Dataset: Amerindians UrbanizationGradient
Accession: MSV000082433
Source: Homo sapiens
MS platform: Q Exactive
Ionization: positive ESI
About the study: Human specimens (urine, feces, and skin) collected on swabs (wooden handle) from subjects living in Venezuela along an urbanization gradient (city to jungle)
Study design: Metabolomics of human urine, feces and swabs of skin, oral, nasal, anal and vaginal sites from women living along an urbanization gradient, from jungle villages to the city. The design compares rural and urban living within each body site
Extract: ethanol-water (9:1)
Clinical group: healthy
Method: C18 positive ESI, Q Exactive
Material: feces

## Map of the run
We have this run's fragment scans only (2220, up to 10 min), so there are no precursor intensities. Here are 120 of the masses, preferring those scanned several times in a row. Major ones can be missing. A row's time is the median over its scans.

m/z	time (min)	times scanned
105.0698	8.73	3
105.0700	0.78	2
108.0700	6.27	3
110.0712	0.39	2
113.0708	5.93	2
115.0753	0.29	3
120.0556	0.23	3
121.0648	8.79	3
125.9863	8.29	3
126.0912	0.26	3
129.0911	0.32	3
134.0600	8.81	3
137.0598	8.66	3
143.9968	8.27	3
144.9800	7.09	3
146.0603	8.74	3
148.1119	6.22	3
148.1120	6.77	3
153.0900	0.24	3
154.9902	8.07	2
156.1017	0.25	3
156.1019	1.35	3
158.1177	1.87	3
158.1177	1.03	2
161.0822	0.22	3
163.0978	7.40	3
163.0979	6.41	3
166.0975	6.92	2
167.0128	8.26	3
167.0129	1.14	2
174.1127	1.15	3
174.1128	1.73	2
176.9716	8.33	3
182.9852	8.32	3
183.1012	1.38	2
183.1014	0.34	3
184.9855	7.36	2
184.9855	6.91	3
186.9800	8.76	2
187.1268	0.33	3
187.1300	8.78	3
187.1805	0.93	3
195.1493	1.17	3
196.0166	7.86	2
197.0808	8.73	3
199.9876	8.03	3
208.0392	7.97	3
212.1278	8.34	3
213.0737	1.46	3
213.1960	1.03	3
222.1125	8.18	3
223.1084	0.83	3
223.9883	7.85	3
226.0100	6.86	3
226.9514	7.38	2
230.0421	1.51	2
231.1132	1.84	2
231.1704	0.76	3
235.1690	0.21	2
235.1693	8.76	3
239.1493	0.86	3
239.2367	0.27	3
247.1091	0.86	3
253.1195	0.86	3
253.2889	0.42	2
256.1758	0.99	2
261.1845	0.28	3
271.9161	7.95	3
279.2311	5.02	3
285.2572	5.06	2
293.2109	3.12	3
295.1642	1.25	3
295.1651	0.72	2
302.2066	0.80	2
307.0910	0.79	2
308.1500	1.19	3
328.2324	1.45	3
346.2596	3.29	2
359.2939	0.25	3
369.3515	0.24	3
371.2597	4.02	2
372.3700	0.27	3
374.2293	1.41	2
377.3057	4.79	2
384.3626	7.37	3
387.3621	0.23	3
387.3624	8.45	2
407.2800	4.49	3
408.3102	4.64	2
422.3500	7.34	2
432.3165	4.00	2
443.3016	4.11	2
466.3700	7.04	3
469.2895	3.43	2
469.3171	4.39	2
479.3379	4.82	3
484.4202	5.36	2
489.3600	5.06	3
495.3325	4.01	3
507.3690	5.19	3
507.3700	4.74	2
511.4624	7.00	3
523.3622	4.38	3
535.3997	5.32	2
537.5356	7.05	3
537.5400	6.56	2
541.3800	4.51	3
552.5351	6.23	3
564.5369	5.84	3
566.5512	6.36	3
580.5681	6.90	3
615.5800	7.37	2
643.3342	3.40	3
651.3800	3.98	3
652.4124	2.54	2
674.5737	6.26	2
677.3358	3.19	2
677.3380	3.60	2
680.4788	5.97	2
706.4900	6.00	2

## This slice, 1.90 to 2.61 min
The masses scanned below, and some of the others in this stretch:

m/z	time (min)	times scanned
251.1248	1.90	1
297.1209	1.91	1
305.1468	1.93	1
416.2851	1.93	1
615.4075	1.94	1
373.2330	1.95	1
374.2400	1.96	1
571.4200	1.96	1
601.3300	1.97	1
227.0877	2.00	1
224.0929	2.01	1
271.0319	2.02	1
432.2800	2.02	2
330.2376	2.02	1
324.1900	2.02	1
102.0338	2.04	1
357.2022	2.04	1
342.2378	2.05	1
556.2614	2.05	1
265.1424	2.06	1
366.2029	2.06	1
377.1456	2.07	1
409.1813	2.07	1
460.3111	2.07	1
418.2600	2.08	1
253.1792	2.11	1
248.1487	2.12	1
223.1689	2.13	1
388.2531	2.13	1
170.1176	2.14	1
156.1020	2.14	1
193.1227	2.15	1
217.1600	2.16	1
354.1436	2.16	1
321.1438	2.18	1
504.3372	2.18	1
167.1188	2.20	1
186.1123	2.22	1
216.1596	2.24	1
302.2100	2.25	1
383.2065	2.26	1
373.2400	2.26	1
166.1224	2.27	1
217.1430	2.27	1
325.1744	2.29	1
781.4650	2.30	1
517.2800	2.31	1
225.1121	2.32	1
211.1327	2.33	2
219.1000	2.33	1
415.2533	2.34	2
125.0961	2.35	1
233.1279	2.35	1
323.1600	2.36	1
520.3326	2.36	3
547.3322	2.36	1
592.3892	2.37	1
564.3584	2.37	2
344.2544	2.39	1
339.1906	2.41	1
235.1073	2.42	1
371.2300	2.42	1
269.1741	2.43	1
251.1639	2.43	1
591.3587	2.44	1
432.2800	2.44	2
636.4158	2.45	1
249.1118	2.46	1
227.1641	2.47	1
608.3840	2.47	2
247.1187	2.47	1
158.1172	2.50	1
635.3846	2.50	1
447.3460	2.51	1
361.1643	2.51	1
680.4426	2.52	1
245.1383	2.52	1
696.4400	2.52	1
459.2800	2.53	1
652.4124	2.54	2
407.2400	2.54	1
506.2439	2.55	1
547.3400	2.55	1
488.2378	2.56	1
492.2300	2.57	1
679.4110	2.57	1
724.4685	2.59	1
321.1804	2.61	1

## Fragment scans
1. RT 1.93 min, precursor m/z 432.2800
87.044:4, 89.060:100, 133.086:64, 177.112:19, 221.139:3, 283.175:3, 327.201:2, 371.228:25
Likely Nonaethylene glycol, OCCOCCOCCOCCOCCOCCOCCOCCOCCO (C18H38O10, [M+NH4]+).
Structure candidates for C18H38O10 [M+NH4]+, most likely first:
- Nonaethylene glycol, OCCOCCOCCOCCOCCOCCOCCOCCOCCO 0.87
- other 0.13
Peak formulas, by exact mass:
- 87.044: C4H7O2+
- 89.060: C4H9O2+ (*CCOCCO)
- 133.086: C6H13O3+ (*CCOCCOCCO)
- 177.112: C8H17O4+ (*CCOCCOCCOCCO)
- 371.228: C16H35O9+ (*OCCOCCOCCOCCOCCOCCOCCOCCO)

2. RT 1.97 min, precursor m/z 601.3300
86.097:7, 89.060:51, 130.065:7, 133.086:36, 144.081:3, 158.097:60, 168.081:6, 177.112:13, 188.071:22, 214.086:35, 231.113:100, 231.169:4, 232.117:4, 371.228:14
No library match. No confident formula. By mass alone: 158.097 C11H12N+, 130.065 C9H8N+, 89.060 C4H9O2+, 86.097 C5H12N+.

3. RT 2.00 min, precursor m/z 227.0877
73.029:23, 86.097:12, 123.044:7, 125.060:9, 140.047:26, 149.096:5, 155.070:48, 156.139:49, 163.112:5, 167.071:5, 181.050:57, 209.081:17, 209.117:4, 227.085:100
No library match. No confident formula. By mass alone: 73.029 C3H5O2+.

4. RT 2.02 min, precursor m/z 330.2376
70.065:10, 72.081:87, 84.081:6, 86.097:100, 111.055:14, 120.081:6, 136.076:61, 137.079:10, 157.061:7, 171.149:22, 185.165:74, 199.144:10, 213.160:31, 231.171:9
C16H32N3O4+; most likely C16H31N3O4 as [M+H]+. No structure assigned.
Structure candidates for C16H31N3O4 [M+H]+, most likely first:
- Leu-Val-Val, CC(C)CC(N)C(=O)NC(C(=O)NC(C(=O)O)C(C)C)C(C)C 0.11
- Ile-Val-Val, CCC(C)C(N)C(=O)NC(C(=O)NC(C(=O)O)C(C)C)C(C)C 0.05
- Val-Ile-Val, CCC(C)C(NC(=O)C(N)C(C)C)C(=O)NC(C(=O)O)C(C)C 0.05
- Val-Leu-Val, CC(C)CC(NC(=O)C(N)C(C)C)C(=O)NC(C(=O)O)C(C)C 0.03
- other 0.76
Peak formulas, by exact mass:
- 70.065: C4H8N+
- 72.081: C4H10N+
- 84.081: C5H10N+
- 86.097: C5H12N+
- 111.055: C5H7N2O+
- 120.081: C8H10N+
- 136.076: C8H10NO+
- 157.061: C6H9N2O3+ (loss of C10H23NO)
- 171.149: C9H19N2O+ (loss of C7H13NO3)
- 185.165: C10H21N2O+ (loss of C6H11NO3)
- 199.144: C10H19N2O2+ (loss of C6H13NO2)
- 213.160: C11H21N2O2+ (loss of C5H11NO2)
- 231.171: C11H23N2O3+ (loss of C5H9NO)

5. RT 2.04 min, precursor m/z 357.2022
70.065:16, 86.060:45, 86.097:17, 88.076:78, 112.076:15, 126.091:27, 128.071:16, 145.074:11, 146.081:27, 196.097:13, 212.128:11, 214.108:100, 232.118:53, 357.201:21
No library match. Ranked ion formulas (unconfirmed): C17H29N2O6+, score 0.42. By mass alone: 146.081 C6H12NO3+, 88.076 C4H10NO+, 86.097 C5H12N+, 86.060 C4H8NO+, 70.065 C4H8N+.

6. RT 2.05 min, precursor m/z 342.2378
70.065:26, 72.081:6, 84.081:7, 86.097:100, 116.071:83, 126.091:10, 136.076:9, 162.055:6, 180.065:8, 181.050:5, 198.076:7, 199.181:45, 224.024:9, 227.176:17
[M+H]+ of C17H31N3O4; a weak lead is Ile-Ile-Pro, CCC(C)C(N)C(=O)NC(C(=O)N1CCCC1C(=O)O)C(C)CC or something close to it.
Structure candidates for C17H31N3O4 [M+H]+, most likely first:
- Ile-Ile-Pro, CCC(C)C(N)C(=O)NC(C(=O)N1CCCC1C(=O)O)C(C)CC 0.25
- Ile-Leu-Pro, CCC(C)C(N)C(=O)NC(CC(C)C)C(=O)N1CCCC1C(=O)O 0.08
- Leu-Ile-Pro, CCC(C)C(NC(=O)C(N)CC(C)C)C(=O)N1CCCC1C(=O)O 0.05
- Leu-Leu-Pro, CC(C)CC(N)C(=O)NC(CC(C)C)C(=O)N1CCCC1C(=O)O 0.05
- other 0.57
Peak formulas, by exact mass:
- 70.065: C4H8N+
- 72.081: C4H10N+
- 84.081: C5H10N+
- 86.097: C5H12N+
- 116.071: C5H10NO2+
- 126.091: C7H12NO+
- 136.076: C8H10NO+
- 162.055: C9H8NO2+
- 180.065: C9H10NO3+
- 181.050: C9H9O4+
- 198.076: C9H12NO4+ (loss of C8H20N2)
- 199.181: C11H23N2O+ (loss of C6H9NO3)
- 227.176: C12H23N2O2+ (loss of C5H9NO2)

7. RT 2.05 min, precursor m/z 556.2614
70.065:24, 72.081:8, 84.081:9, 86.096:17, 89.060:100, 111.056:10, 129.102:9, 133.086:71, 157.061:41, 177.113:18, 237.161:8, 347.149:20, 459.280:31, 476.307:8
Ion formula probably C20H46NO14S+. The call may need more than this one scan.
Peak formulas, by exact mass:
- 89.060: C4H9O2+
- 133.086: C6H13O3+
- 177.113: C8H17O4+
- 459.280: C20H43O11+ (loss of H3NO3S)

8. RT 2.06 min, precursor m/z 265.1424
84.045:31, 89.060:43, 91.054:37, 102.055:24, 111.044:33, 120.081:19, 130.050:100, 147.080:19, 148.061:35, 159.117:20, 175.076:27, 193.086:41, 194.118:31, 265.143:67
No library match. No confident formula. By mass alone: 159.117 C12H15+, 120.081 C8H10N+, 102.055 C4H8NO2+, 91.054 C7H7+, 89.060 C4H9O2+, 84.045 C4H6NO+.

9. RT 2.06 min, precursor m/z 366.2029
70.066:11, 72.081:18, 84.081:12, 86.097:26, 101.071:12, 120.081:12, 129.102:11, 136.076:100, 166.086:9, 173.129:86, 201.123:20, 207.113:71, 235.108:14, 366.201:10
[M+H]+ of C18H27N3O5; a weak lead is Thr-Val-Phe, CC(C)C(NC(=O)C(N)C(C)O)C(=O)NC(Cc1ccccc1)C(=O)O or something close to it. Likely class: Polypeptides.
Peak formulas, by exact mass:
- 70.066: C4H8N+
- 72.081: C4H10N+
- 84.081: C5H10N+
- 86.097: C5H12N+
- 101.071: C4H9N2O+
- 120.081: C8H10N+
- 129.102: C6H13N2O+
- 136.076: C8H10NO+
- 166.086: C9H12NO2+
- 173.129: C8H17N2O2+ (loss of C10H11NO3)
- 201.123: C9H17N2O3+ (loss of C9H11NO2)
- 207.113: C11H15N2O2+ (loss of C7H13NO3)
- 235.108: C12H15N2O3+ (loss of C6H13NO2)
- 366.201: C18H28N3O5+ (precursor)

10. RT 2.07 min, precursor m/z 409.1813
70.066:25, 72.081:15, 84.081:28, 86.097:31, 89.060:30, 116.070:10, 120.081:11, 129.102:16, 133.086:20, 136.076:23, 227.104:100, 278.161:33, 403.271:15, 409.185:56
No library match. No confident formula. By mass alone: 120.081 C8H10N+, 116.070 C5H10NO2+, 89.060 C4H9O2+, 86.097 C5H12N+, 84.081 C5H10N+, 72.081 C4H10N+, 70.066 C4H8N+.

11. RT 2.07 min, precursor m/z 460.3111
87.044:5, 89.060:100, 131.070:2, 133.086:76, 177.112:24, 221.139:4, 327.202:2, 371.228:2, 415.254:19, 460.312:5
Tentatively PEG-10EO, CCOCCOCCOCCOCCOCCOCCOCCOCCOCCO (C20H42O10, [M+NH4]+).
Structure candidates for C20H42O10 [M+NH4]+, most likely first:
- PEG-10EO, CCOCCOCCOCCOCCOCCOCCOCCOCCOCCO 0.55
- other 0.45
Peak formulas, by exact mass:
- 87.044: C4H7O2+
- 89.060: C4H9O2+
- 133.086: C6H13O3+
- 177.112: C8H17O4+
- 415.254: C18H39O10+ (loss of C2H7N)
- 460.312: C20H46NO10+ (precursor)

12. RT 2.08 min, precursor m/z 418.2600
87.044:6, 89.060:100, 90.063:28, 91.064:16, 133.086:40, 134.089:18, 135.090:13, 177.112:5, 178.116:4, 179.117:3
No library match. Ranked ion formulas (unconfirmed): C24H36NO5+, score 0.18. By mass alone: 89.060 C4H9O2+, 87.044 C4H7O2+.

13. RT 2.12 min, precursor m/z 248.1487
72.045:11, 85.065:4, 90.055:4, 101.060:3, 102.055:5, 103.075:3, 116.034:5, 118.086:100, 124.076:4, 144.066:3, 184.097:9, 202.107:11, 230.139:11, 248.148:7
Likely CCOC(=O)CCNC(=O)C(O)C(C)(C)CO (C11H21NO5, [M+H]+). Likely class: Carboxylic acids and derivatives.
Structure candidates for C11H21NO5 [M+H]+, most likely first:
- CCOC(=O)CCNC(=O)C(O)C(C)(C)CO 0.74
- other 0.26
Peak formulas, by exact mass:
- 72.045: C3H6NO+ (loss of C8H16O4)
- 85.065: C5H9O+ (loss of C6H13NO4)
- 102.055: C4H8NO2+ (loss of C7H14O3)
- 116.034: C4H6NO3+ (loss of C7H16O2)
- 118.086: C5H12NO2+ (*NCCC(=O)OCC)
- 124.076: C7H10NO+
- 184.097: C9H14NO3+
- 202.107: C9H16NO4+ (loss of C2H6O)
- 230.139: C11H20NO4+ (loss of H2O)
- 248.148: C11H22NO5+ (precursor)

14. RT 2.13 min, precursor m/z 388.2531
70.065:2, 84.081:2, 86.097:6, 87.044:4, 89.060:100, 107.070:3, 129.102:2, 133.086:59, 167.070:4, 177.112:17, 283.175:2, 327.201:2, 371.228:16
Likely Octaethylene glycol, OCCOCCOCCOCCOCCOCCOCCOCCO (C16H34O9, [M+NH4]+).
Structure candidates for C16H34O9 [M+NH4]+, most likely first:
- Octaethylene glycol, OCCOCCOCCOCCOCCOCCOCCOCCO 0.74
- other 0.26
Peak formulas, by exact mass:
- 89.060: C4H9O2+ (*CCOCCO)
- 133.086: C6H13O3+ (*CCOCCOCCO)
- 177.112: C8H17O4+ (*CCOCCOCCOCCO)
- 371.228: C16H35O9+ (loss of NH3)

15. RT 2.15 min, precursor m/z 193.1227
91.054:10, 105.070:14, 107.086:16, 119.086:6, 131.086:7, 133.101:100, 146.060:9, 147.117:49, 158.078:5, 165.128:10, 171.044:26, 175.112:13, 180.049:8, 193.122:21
Likely Jasmonic acid, CCC=CCC1C(=O)CCC1CC(=O)O (C12H18O3, [M+H-H2O]+).
Structure candidates for C12H18O3 [M+H-H2O]+, most likely first:
- Jasmonic acid, CCC=CCC1C(=O)CCC1CC(=O)O 0.74
- other 0.26
Peak formulas, by exact mass:
- 91.054: C7H7+ (loss of C5H10O2)
- 105.070: C8H9+ (loss of C4H8O2)
- 107.086: C8H11+ (loss of C4H6O2)
- 119.086: C9H11+ (loss of C3H6O2)
- 131.086: C10H11+ (loss of C2H6O2)
- 133.101: C10H13+ (loss of C2H4O2)
- 147.117: C11H15+ (loss of CH2O2)
- 165.128: C11H17O+ (loss of CO)
- 175.112: C12H15O+ (loss of H2O)
- 193.122: C12H17O2+ (precursor)

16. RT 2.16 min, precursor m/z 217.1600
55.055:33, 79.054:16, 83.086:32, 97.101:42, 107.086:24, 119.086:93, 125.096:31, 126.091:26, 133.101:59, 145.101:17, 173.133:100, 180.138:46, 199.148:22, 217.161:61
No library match. No confident formula. By mass alone: 173.133 C13H17+, 145.101 C11H13+, 133.101 C10H13+, 119.086 C9H11+, 107.086 C8H11+, 97.101 C7H13+, 83.086 C6H11+, 79.054 C6H7+, 55.055 C4H7+.

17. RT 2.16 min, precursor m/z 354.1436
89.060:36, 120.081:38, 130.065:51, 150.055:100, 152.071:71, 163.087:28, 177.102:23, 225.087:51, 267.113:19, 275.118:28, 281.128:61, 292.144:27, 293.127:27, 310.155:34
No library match. Ranked ion formulas (unconfirmed): C19H20N3O4+, score 0.08. Mass differences fit CO2 to 310.155. By mass alone: 130.065 C9H8N+, 120.081 C8H10N+, 89.060 C4H9O2+.

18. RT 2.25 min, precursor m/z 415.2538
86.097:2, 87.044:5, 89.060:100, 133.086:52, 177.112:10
Formula C18H38O10, ion [M+H]+. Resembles Nonaethylene glycol (OCCOCCOCCOCCOCCOCCOCCOCCOCCO) but not peak for peak; possibly an isomer.
Peak formulas, by exact mass:
- 87.044: C4H7O2+
- 89.060: C4H9O2+
- 133.086: C6H13O3+
- 177.112: C8H17O4+

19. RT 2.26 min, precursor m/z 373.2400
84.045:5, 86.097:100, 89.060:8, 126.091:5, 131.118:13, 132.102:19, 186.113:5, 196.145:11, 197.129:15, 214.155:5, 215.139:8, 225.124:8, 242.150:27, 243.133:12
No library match. No confident formula. By mass alone: 89.060 C4H9O2+, 86.097 C5H12N+, 84.045 C4H6NO+.

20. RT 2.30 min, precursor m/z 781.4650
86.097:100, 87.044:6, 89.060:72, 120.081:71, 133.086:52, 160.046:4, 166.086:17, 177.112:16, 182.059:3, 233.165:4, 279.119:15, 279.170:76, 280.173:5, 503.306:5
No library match. No confident formula. By mass alone: 120.081 C8H10N+, 89.060 C4H9O2+, 87.044 C4H7O2+, 86.097 C5H12N+.

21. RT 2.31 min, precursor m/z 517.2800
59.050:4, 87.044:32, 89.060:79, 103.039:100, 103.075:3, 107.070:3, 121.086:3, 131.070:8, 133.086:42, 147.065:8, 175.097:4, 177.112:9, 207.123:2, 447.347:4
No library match. Ranked ion formulas (unconfirmed): C29H41O8+, score 0.34. By mass alone: 103.039 C4H7O3+, 89.060 C4H9O2+, 87.044 C4H7O2+.

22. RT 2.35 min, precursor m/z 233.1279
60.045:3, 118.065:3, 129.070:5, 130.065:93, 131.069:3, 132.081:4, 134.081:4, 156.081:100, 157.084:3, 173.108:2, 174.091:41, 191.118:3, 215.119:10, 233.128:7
Tentatively N-acetyl-l-tryptophanol, CC(=O)NC(CO)Cc1c[nH]c2ccccc12 (C13H16N2O2, [M+H]+).
Structure candidates for C13H16N2O2 [M+H]+, most likely first:
- N-acetyl-l-tryptophanol, CC(=O)NC(CO)Cc1c[nH]c2ccccc12 0.62
- other 0.38
Peak formulas, by exact mass:
- 129.070: C10H9+ (loss of C3H8N2O2)
- 130.065: C9H8N+ (loss of C4H9NO2)
- 156.081: C11H10N+ (loss of C2H7NO2)
- 174.091: C11H12NO+ (loss of C2H5NO)
- 215.119: C13H15N2O+ (loss of H2O)
- 233.128: C13H17N2O2+ (precursor)

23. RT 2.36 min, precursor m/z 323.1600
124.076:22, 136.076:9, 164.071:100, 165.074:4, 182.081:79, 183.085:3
Ion formula probably C16H23N2O5+.
Peak formulas, by exact mass:
- 124.076: C7H10NO+ (loss of C9H13NO4)
- 136.076: C8H10NO+ (loss of C8H13NO4)
- 164.071: C9H10NO2+ (loss of C7H13NO3)
- 182.081: C9H12NO3+ (loss of C7H11NO2)

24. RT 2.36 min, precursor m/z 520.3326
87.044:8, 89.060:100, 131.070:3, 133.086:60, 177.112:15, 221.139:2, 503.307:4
Level 2: undecaethylene glycol | C22H46O12 | [M+NH4]+ | OCCOCCOCCOCCOCCOCCOCCOCCOCCOCCOCCO Stereochemistry is not determined.
Peak formulas, by exact mass:
- 87.044: C4H7O2+
- 89.060: C4H9O2+ (*CCOCCO)
- 131.070: C6H11O3+
- 133.086: C6H13O3+ (*CCOCCOCCO)
- 177.112: C8H17O4+ (*CCOCCOCCOCCO)
- 221.139: C10H21O5+ (*CCOCCOCCOCCOCCO)
- 503.307: C22H47O12+ (loss of NH3)

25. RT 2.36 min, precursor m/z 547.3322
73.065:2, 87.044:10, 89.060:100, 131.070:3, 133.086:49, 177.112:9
Likely dodecaethylene glycol, OCCOCCOCCOCCOCCOCCOCCOCCOCCOCCOCCOCCO (C24H50O13, [M+H]+). Likely class: Organooxygen compounds.
Structure candidates for C24H50O13 [M+H]+, most likely first:
- dodecaethylene glycol, OCCOCCOCCOCCOCCOCCOCCOCCOCCOCCOCCOCCO 0.84
- other 0.16
Peak formulas, by exact mass:
- 87.044: C4H7O2+
- 89.060: C4H9O2+ (*CCOCCO)
- 133.086: C6H13O3+ (*CCOCCOCCO)
- 177.112: C8H17O4+ (*CCOCCOCCOCCO)

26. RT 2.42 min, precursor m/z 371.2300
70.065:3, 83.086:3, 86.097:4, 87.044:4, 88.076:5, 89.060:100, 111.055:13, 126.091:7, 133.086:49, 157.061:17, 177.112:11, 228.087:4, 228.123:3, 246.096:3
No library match. No confident formula. By mass alone: 111.055 C5H7N2O+, 89.060 C4H9O2+.

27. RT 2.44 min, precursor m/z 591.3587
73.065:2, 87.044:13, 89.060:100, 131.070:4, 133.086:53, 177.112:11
[M+H]+, C26H54O14, OCCOCCOCCOCCOCCOCCOCCOCCOCCOCCOCCOCCOCCO, HO-PEG13-OH [level 2] Stereochemistry is not determined.
Peak formulas, by exact mass:
- 87.044: C4H7O2+
- 89.060: C4H9O2+ (*CCOCCO)
- 131.070: C6H11O3+
- 133.086: C6H13O3+ (*CCOCCOCCO)
- 177.112: C8H17O4+ (*CCOCCOCCOCCO)

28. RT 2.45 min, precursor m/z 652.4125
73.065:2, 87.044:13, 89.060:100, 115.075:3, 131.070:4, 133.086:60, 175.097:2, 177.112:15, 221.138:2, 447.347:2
[M+NH4]+ of C28H58O15. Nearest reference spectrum HO-PEG14-OH, OCCOCCOCCOCCOCCOCCOCCOCCOCCOCCOCCOCCOCCOCCO; the fit is partial, so an isomer is as likely.
Peak formulas, by exact mass:
- 73.065: C4H9O+
- 87.044: C4H7O2+
- 89.060: C4H9O2+
- 131.070: C6H11O3+
- 133.086: C6H13O3+
- 175.097: C8H15O4+
- 177.112: C8H17O4+
- 221.138: C10H21O5+

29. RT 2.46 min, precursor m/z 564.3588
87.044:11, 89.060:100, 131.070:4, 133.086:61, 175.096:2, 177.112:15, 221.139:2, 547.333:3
Comes out with scan 25, and the two masses fit one molecule, C24H50O13, as [M+H]+ there and [M+NH4]+ here. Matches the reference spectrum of dodecaethylene glycol. Formula C24H50O13, ion [M+NH4]+, structure OCCOCCOCCOCCOCCOCCOCCOCCOCCOCCOCCOCCO. Isomers are not excluded.
Peak formulas, by exact mass:
- 87.044: C4H7O2+
- 89.060: C4H9O2+ (*CCOCCO)
- 131.070: C6H11O3+
- 133.086: C6H13O3+ (*CCOCCOCCO)
- 175.096: C8H15O4+
- 177.112: C8H17O4+ (*CCOCCOCCOCCO)
- 221.139: C10H21O5+ (*CCOCCOCCOCCOCCO)
- 547.333: C24H51O13+ (loss of NH3)

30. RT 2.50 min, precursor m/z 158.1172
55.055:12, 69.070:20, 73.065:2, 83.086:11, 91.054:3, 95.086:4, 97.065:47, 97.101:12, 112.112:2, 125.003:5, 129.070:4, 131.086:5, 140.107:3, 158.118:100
The ion is C8H16NO2+.
Peak formulas, by exact mass:
- 55.055: C4H7+ (loss of C4H9NO2)
- 69.070: C5H9+ (loss of C3H7NO2)
- 73.065: C4H9O+ (loss of C4H7NO)
- 83.086: C6H11+ (loss of C2H5NO2)
- 91.054: C7H7+
- 95.086: C7H11+ (loss of CH5NO2)
- 97.065: C6H9O+ (loss of C2H7NO)
- 97.101: C7H13+ (loss of CH3NO2)
- 112.112: C7H14N+ (loss of CH2O2)
- 140.107: C8H14NO+ (loss of H2O)
- 158.118: C8H16NO2+ (precursor)

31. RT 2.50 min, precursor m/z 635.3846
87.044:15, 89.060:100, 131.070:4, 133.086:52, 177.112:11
Comes out with scan 28, and together they fit one molecule, C28H58O15, as [M+NH4]+ there and [M+H]+ here. Likely HO-PEG14-OH, OCCOCCOCCOCCOCCOCCOCCOCCOCCOCCOCCOCCOCCOCCO (C28H58O15, [M+H]+). Likely class: Organooxygen compounds.
Structure candidates for C28H58O15 [M+H]+, most likely first:
- HO-PEG14-OH, OCCOCCOCCOCCOCCOCCOCCOCCOCCOCCOCCOCCOCCOCCO 0.83
- other 0.17
Peak formulas, by exact mass:
- 87.044: C4H7O2+
- 89.060: C4H9O2+ (*CCOCCO)
- 133.086: C6H13O3+ (*CCOCCOCCO)
- 177.112: C8H17O4+ (*CCOCCOCCOCCO)

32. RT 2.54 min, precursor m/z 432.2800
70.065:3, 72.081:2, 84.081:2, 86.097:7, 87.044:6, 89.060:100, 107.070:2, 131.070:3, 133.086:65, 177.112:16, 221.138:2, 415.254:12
Likely Nonaethylene glycol, OCCOCCOCCOCCOCCOCCOCCOCCOCCO (C18H38O10, [M+NH4]+). Likely class: Organooxygen compounds.
Structure candidates for C18H38O10 [M+NH4]+, most likely first:
- Nonaethylene glycol, OCCOCCOCCOCCOCCOCCOCCOCCOCCO 0.87
- other 0.13
Peak formulas, by exact mass:
- 87.044: C4H7O2+
- 89.060: C4H9O2+ (*CCOCCO)
- 133.086: C6H13O3+ (*CCOCCOCCO)
- 177.112: C8H17O4+ (*CCOCCOCCOCCO)
- 415.254: C18H39O10+ (loss of NH3)

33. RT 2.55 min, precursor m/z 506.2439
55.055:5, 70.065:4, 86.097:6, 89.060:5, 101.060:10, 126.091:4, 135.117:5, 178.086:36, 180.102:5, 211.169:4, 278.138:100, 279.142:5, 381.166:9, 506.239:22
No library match. No confident formula. By mass alone: 86.097 C5H12N+, 55.055 C4H7+.

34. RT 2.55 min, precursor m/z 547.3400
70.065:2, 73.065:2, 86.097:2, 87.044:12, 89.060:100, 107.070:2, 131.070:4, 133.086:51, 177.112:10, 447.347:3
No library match. No confident formula. By mass alone: 89.060 C4H9O2+, 87.044 C4H7O2+.

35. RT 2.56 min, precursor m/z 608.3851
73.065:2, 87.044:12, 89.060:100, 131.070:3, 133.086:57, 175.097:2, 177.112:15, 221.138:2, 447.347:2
Appears at about the same time as scan 27, and together they fit one molecule, C26H54O14, as [M+H]+ there and [M+NH4]+ here. C26H54O14, [M+NH4]+: HO-PEG13-OH or an isomer (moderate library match). OCCOCCOCCOCCOCCOCCOCCOCCOCCOCCOCCOCCOCCO.
Peak formulas, by exact mass:
- 73.065: C4H9O+
- 87.044: C4H7O2+
- 89.060: C4H9O2+
- 133.086: C6H13O3+
- 177.112: C8H17O4+
- 221.138: C10H21O5+

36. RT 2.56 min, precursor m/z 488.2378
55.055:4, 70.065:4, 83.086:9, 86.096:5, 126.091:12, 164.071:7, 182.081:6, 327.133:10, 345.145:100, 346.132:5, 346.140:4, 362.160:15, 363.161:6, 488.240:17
Ion formula probably C25H34N3O7+.
Peak formulas, by exact mass:
- 70.065: C4H8N+
- 83.086: C6H11+
- 86.096: C5H12N+
- 126.091: C7H12NO+
- 164.071: C9H10NO2+
- 182.081: C9H12NO3+
- 327.133: C18H19N2O4+ (loss of C7H15NO3)
- 345.145: C18H21N2O5+ (loss of C7H13NO2)
- 346.140: C17H20N3O5+ (loss of C8H14O2)
- 362.160: C19H24NO6+ (loss of C6H10N2O)
- 488.240: C25H34N3O7+ (precursor)

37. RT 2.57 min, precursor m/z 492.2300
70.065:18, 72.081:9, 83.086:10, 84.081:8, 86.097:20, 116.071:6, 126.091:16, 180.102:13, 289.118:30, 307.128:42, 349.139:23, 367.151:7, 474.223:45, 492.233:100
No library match. Ranked ion formulas (unconfirmed): C22H35N3NaO8+, score 0.16. By mass alone: 116.071 C5H10NO2+, 86.097 C5H12N+, 84.081 C5H10N+, 83.086 C6H11+, 72.081 C4H10N+, 70.065 C4H8N+.

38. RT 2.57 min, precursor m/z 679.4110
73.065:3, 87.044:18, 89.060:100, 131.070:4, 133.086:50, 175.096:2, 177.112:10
Likely HO-PEG15-OH, OCCOCCOCCOCCOCCOCCOCCOCCOCCOCCOCCOCCOCCOCCOCCO (C30H62O16, [M+H]+).
Structure candidates for C30H62O16 [M+H]+, most likely first:
- HO-PEG15-OH, OCCOCCOCCOCCOCCOCCOCCOCCOCCOCCOCCOCCOCCOCCOCCO 0.86
- other 0.14
Peak formulas, by exact mass:
- 87.044: C4H7O2+
- 89.060: C4H9O2+ (*CCOCCO)
- 131.070: C6H11O3+
- 133.086: C6H13O3+ (*CCOCCOCCO)
- 177.112: C8H17O4+ (*CCOCCOCCOCCO)

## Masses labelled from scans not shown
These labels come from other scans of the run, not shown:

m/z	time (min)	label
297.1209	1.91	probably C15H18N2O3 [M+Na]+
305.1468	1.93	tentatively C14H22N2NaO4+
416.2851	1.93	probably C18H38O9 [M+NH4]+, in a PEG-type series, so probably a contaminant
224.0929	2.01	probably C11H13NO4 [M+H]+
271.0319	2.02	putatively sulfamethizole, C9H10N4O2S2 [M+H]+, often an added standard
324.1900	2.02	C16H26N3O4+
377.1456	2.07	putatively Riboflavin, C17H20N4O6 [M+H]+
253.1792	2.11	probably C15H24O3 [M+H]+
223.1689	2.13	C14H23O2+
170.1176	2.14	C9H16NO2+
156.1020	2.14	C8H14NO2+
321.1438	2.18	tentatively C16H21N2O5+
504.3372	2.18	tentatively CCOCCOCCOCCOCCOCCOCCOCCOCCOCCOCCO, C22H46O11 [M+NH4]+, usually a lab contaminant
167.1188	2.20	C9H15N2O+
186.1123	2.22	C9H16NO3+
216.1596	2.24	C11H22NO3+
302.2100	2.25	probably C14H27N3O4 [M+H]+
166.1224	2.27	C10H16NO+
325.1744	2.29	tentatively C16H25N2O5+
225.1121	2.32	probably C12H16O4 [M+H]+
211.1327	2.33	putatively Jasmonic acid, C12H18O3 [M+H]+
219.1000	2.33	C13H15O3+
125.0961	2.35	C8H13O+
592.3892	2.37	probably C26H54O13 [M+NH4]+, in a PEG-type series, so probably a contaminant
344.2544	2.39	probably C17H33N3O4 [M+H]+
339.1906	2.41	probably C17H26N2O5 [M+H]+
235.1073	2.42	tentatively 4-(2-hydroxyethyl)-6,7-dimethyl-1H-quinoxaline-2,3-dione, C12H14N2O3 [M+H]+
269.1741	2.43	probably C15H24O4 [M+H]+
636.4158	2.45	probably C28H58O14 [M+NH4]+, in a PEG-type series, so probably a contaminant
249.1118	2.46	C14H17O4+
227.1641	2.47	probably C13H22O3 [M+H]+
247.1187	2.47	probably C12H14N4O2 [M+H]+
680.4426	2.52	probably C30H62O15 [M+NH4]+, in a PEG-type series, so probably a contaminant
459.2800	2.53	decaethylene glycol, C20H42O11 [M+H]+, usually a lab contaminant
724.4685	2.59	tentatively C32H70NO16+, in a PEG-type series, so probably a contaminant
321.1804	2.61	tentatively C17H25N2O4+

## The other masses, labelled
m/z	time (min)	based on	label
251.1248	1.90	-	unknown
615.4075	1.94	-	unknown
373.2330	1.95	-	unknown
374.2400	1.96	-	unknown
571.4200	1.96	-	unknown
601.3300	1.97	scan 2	unknown
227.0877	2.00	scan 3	unknown
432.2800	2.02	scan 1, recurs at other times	likely Nonaethylene glycol, C18H38O10 [M+NH4]+, usually a lab contaminant (perhaps background, or a peak's tail)
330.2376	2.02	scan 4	probably C16H31N3O4 [M+H]+
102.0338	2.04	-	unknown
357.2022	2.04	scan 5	unknown
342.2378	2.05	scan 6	tentatively Ile-Ile-Pro or an isomer, C17H31N3O4 [M+H]+
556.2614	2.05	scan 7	tentatively C20H46NO14S+
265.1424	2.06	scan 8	unknown
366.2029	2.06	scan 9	tentatively Thr-Val-Phe or an isomer, C18H27N3O5 [M+H]+
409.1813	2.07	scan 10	unknown
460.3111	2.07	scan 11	tentatively PEG-10EO, C20H42O10 [M+NH4]+, usually a lab contaminant
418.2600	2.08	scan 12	unknown
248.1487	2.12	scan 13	likely CCOC(=O)CCNC(=O)C(O)C(C)(C)CO, C11H21NO5 [M+H]+
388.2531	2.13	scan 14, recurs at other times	likely Octaethylene glycol, C16H34O9 [M+NH4]+, usually a lab contaminant (perhaps background, or a peak's tail)
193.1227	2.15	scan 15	likely Jasmonic acid, C12H18O3 [M+H-H2O]+
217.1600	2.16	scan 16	unknown
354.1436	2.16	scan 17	unknown
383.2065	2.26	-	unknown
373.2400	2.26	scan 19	unknown
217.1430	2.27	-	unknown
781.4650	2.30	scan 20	unknown
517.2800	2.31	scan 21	unknown
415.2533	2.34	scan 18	tentatively Nonaethylene glycol or an isomer, C18H38O10 [M+H]+, usually a lab contaminant
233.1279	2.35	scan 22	tentatively N-acetyl-l-tryptophanol, C13H16N2O2 [M+H]+
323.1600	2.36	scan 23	tentatively C16H23N2O5+
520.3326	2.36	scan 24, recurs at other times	putatively undecaethylene glycol, C22H46O12 [M+NH4]+, usually a lab contaminant (perhaps background, or a peak's tail)
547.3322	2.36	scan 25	likely dodecaethylene glycol, C24H50O13 [M+H]+, usually a lab contaminant
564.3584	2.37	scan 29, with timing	probably [M+NH4]+ of the molecule that gives 547.3322 (likely dodecaethylene glycol), usually a lab contaminant
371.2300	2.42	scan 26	unknown
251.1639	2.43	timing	probably [M+H-H2O]+ of the molecule that gives 269.1741 (C15H24O4)
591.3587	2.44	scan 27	putatively HO-PEG13-OH, C26H54O14 [M+H]+, usually a lab contaminant
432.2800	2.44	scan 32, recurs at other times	likely Nonaethylene glycol, C18H38O10 [M+NH4]+, usually a lab contaminant (perhaps background, or a peak's tail)
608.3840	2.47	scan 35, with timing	probably [M+NH4]+ of the molecule that gives 591.3587 (putatively HO-PEG13-OH), usually a lab contaminant
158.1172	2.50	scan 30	C8H16NO2+
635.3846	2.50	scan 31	likely HO-PEG14-OH, C28H58O15 [M+H]+, usually a lab contaminant
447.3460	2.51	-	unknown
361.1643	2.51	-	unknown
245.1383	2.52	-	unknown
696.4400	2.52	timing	probably [M+NH4]+ of the molecule that gives 679.4110 (likely HO-PEG15-OH), usually a lab contaminant
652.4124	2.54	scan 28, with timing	probably [M+NH4]+ of the molecule that gives 635.3846 (likely HO-PEG14-OH), usually a lab contaminant
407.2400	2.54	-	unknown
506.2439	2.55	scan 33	unknown
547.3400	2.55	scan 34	unknown
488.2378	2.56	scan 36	tentatively C25H34N3O7+
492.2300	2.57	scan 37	unknown
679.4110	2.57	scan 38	likely HO-PEG15-OH, C30H62O16 [M+H]+, usually a lab contaminant

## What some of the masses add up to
- At 2.36 min, 2 masses probably come from one molecule, likely dodecaethylene glycol (C24H50O13), usually a lab contaminant: 547.3322 [M+H]+ and 564.3584 [M+NH4]+.
- At 2.43 min, 2 masses probably come from one molecule, C15H24O4: 269.1741 [M+H]+ and 251.1639 [M+H-H2O]+.
- At 2.44 min, 2 masses probably come from one molecule, putatively HO-PEG13-OH (C26H54O14), usually a lab contaminant: 591.3587 [M+H]+ and 608.3840 [M+NH4]+.
- At 2.50 min, 2 masses probably come from one molecule, likely HO-PEG14-OH (C28H58O15), usually a lab contaminant: 635.3846 [M+H]+ and 652.4124 [M+NH4]+.
- At 2.57 min, 2 masses probably come from one molecule, likely HO-PEG15-OH (C30H62O16), usually a lab contaminant: 679.4110 [M+H]+ and 696.4400 [M+NH4]+.